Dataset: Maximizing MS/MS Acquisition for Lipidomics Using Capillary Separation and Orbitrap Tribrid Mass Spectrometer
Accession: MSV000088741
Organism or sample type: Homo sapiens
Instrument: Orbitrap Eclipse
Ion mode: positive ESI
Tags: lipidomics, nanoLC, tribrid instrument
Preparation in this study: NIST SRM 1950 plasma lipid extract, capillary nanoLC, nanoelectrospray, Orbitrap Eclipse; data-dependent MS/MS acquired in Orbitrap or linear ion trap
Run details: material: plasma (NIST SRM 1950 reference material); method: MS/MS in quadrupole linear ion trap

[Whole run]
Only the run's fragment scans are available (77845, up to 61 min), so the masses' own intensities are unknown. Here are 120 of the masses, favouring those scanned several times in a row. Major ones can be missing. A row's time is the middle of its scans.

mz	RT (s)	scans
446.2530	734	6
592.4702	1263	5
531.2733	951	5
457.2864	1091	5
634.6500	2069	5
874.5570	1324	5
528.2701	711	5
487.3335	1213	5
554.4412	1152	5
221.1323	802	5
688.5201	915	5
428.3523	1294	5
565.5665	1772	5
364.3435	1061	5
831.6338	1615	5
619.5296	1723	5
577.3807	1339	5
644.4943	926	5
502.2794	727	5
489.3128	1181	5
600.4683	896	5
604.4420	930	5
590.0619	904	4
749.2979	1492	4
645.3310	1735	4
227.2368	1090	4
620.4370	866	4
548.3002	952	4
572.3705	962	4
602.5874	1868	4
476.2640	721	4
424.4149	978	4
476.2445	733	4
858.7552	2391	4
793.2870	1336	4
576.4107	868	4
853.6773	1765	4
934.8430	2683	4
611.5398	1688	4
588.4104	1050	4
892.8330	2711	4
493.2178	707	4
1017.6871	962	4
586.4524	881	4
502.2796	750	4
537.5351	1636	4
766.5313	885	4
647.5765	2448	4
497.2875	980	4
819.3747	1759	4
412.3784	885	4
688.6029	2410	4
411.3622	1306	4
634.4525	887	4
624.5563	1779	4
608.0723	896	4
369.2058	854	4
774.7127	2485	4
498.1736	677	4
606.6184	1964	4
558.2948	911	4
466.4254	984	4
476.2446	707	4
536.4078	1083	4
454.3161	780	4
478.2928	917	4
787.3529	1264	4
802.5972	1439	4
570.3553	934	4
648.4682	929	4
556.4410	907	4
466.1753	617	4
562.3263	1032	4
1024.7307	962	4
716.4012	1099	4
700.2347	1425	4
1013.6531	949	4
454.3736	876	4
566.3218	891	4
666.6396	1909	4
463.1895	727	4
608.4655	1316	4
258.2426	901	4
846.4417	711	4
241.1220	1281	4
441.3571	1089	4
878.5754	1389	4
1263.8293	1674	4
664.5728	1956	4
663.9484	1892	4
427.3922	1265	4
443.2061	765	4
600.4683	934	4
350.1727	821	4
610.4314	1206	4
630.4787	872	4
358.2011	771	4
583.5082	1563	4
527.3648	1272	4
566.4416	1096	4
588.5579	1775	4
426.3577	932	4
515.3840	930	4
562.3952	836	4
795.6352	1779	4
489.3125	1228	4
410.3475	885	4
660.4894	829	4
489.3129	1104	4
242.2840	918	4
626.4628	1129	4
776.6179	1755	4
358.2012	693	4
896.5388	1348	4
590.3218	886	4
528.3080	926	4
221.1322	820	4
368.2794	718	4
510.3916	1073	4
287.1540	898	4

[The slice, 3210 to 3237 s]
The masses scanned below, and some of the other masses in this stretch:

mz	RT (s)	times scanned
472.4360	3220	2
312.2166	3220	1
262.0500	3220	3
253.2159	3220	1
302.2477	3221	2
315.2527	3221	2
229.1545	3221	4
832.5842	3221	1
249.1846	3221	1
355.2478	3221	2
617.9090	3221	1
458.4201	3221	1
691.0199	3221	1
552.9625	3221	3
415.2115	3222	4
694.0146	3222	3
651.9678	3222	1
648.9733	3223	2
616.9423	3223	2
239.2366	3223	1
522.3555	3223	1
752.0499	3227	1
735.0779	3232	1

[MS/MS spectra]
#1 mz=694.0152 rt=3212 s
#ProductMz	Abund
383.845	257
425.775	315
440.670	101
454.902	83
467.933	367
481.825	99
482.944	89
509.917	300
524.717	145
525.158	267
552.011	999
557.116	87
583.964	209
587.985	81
Likely inorganic or metal-containing ion. (p = 0.65)

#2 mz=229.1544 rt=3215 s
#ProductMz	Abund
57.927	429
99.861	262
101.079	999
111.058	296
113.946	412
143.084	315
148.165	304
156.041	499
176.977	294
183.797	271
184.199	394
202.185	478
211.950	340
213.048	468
Ion formula probably C11H21N2O3+. A better scan would help confirm this. Some main peaks are unassigned, so the spectrum may be mixed.

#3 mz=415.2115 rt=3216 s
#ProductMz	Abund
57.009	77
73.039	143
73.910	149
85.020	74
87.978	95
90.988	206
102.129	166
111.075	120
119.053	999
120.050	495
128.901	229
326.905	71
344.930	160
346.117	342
Ion formula probably C24H31O6+. A better scan would help confirm this. Some main peaks are unassigned, so the spectrum may be mixed.

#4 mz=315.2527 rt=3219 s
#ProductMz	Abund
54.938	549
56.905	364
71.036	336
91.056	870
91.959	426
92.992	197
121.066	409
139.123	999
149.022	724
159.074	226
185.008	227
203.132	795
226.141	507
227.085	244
Ion formula probably C18H35O4+. A better scan would help confirm this. Some main peaks are unassigned, so the spectrum may be mixed.

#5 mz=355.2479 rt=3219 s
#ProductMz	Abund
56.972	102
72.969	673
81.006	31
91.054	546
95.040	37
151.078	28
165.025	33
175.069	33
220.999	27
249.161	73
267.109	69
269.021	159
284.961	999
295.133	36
Likely siloxane background ion. A better scan would help confirm this. (p = 0.93)

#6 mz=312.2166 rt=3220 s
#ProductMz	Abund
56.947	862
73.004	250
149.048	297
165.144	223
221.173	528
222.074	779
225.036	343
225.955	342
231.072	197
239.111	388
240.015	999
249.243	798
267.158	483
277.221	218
Ion formula probably C17H30NO4+. Some main peaks are unassigned, so the spectrum may be mixed.

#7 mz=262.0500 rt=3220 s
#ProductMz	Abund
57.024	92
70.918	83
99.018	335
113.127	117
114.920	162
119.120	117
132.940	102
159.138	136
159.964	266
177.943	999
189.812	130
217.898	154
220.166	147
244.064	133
Unknown.

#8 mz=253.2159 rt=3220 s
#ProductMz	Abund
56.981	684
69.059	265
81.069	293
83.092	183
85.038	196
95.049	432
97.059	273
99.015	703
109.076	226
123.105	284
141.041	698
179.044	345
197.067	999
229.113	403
Unknown.

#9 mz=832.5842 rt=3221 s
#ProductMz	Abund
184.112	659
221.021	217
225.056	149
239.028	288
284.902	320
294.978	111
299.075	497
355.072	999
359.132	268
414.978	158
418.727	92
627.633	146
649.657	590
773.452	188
Tentatively the lipid PC 40:7 (C48H82NO8P, [M+H]+).

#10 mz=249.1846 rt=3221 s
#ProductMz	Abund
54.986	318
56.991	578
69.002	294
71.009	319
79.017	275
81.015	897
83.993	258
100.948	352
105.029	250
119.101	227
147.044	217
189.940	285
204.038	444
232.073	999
Unknown.

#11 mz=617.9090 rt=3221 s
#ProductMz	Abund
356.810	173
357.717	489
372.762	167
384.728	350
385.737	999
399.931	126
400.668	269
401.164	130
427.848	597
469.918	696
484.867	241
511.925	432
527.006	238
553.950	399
Likely inorganic or metal-containing ion. (p = 0.65)

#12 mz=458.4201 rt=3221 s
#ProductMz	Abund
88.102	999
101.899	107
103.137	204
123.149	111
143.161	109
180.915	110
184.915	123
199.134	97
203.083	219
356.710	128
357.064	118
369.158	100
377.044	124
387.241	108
Ion formula probably C27H56NO4+. A better scan would help confirm this. Some main peaks are unassigned, so the spectrum may be mixed.

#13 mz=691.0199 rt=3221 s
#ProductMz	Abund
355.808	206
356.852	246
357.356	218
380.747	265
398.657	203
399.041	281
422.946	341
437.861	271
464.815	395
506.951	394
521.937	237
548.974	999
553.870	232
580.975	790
Likely inorganic or metal-containing ion. (p = 0.65)

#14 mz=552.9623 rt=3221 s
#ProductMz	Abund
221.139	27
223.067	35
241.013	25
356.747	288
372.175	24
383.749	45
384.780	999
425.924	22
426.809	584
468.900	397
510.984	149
Likely inorganic or metal-containing ion. (p = 0.65)

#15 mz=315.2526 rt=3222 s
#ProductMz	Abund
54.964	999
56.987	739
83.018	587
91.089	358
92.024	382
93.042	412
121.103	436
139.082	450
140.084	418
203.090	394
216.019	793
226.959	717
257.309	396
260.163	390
Ion formula probably C18H35O4+. A better scan would help confirm this. Some main peaks are unassigned, so the spectrum may be mixed.

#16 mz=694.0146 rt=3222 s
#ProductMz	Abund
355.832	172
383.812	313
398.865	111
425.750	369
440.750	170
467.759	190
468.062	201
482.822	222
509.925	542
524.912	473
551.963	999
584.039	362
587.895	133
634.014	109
Likely inorganic or metal-containing ion. (p = 0.65)

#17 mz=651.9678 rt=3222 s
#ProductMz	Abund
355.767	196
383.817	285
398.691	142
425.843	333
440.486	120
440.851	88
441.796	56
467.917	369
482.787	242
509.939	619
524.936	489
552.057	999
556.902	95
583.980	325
Likely inorganic or metal-containing ion. (p = 0.65)

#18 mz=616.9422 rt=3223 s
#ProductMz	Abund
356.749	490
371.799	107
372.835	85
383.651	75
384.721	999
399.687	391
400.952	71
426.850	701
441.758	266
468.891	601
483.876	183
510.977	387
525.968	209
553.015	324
Likely inorganic or metal-containing ion. (p = 0.65)

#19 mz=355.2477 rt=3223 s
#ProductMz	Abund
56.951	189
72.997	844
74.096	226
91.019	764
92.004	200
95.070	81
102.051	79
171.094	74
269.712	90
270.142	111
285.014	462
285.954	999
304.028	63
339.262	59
Likely siloxane background ion. A better scan would help confirm this. (p = 0.93)

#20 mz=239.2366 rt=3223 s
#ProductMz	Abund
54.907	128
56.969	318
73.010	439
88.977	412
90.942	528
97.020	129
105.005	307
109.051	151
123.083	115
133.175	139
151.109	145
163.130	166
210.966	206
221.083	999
Unknown.

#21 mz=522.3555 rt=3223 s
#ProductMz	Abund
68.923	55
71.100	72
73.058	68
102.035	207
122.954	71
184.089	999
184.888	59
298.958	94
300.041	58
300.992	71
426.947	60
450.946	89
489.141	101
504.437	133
Ion formula probably C26H53NO7P+. (p = 0.66)

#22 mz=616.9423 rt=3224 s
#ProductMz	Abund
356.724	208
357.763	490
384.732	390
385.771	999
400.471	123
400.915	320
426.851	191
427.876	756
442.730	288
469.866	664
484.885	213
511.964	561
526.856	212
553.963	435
Likely inorganic or metal-containing ion. (p = 0.65)

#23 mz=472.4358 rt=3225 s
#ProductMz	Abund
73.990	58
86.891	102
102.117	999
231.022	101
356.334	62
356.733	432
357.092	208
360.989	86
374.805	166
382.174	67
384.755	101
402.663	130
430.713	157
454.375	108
Ion formula probably C28H58NO4+. Some main peaks are unassigned, so the spectrum may be mixed.

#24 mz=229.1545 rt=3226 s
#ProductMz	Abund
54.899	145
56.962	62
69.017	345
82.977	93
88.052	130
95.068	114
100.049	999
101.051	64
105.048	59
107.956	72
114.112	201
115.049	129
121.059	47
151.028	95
Ion formula probably C11H21N2O3+. A better scan would help confirm this.

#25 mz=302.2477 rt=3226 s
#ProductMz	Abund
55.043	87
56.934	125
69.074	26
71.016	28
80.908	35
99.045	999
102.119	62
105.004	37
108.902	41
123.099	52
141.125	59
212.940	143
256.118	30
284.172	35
Ion formula probably C20H32NO+. Some main peaks are unassigned, so the spectrum may be mixed.

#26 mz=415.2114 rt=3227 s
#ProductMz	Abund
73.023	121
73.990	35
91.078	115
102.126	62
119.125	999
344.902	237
Ion formula probably C24H31O6+. A better scan would help confirm this. Some main peaks are unassigned, so the spectrum may be mixed.

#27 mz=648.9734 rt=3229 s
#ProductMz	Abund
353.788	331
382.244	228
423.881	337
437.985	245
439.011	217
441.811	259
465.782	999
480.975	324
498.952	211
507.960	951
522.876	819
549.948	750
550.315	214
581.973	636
Likely inorganic or metal-containing ion. (p = 0.65)

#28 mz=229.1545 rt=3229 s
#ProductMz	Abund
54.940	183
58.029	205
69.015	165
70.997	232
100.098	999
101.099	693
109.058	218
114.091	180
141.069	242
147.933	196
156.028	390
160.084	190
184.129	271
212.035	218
Ion formula probably C11H21N2O3+. A better scan would help confirm this. Some main peaks are unassigned, so the spectrum may be mixed.

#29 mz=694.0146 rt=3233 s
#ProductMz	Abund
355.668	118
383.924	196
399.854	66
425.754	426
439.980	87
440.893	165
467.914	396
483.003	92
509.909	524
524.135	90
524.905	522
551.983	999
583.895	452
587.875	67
Likely inorganic or metal-containing ion. (p = 0.65)

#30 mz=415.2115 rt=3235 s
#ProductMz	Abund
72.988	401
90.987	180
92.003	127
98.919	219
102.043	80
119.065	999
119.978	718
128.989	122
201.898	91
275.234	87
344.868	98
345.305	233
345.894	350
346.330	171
Ion formula probably C24H31O6+. A better scan would help confirm this. Some main peaks are unassigned, so the spectrum may be mixed.

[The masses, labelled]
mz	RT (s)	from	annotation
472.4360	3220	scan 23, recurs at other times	tentatively C28H58NO4+ (the spectrum may be mixed) (perhaps background, or a peak's tail)
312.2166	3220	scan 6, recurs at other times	tentatively C17H30NO4+ (the spectrum may be mixed) (perhaps background, or a peak's tail)
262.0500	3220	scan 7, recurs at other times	unknown (perhaps background, or a peak's tail)
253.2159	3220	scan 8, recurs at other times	unknown (perhaps background, or a peak's tail)
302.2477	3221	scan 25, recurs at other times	tentatively C20H32NO+ (the spectrum may be mixed) (perhaps background, or a peak's tail)
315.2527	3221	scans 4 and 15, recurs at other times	tentatively C18H35O4+ (the spectrum may be mixed) (perhaps background, or a peak's tail)
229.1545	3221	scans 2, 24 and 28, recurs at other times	tentatively C11H21N2O3+ (the spectrum may be mixed) (perhaps background, or a peak's tail)
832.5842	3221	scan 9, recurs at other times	tentatively PC 40:7, C48H82NO8P [M+H]+ (perhaps background, or a peak's tail)
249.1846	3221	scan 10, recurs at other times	unknown (perhaps background, or a peak's tail)
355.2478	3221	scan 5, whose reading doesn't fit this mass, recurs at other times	unknown (perhaps background, or a peak's tail)
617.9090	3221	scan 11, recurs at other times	probably an inorganic or metal-containing ion (perhaps background, or a peak's tail)
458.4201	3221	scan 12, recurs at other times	tentatively C27H56NO4+ (the spectrum may be mixed) (perhaps background, or a peak's tail)
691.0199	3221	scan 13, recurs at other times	probably an inorganic or metal-containing ion (perhaps background, or a peak's tail)
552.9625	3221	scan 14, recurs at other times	probably an inorganic or metal-containing ion (perhaps background, or a peak's tail)
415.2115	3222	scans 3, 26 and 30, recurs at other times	tentatively C24H31O6+ (the spectrum may be mixed) (perhaps background, or a peak's tail)
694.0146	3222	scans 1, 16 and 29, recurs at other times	probably an inorganic or metal-containing ion (perhaps background, or a peak's tail)
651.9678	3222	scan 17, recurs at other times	probably an inorganic or metal-containing ion (perhaps background, or a peak's tail)
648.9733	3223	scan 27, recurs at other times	probably an inorganic or metal-containing ion (perhaps background, or a peak's tail)
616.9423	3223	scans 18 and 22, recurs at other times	probably an inorganic or metal-containing ion (perhaps background, or a peak's tail)
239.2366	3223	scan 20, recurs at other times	unknown (perhaps background, or a peak's tail)
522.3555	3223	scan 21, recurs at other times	tentatively C26H53NO7P+ (perhaps background, or a peak's tail)
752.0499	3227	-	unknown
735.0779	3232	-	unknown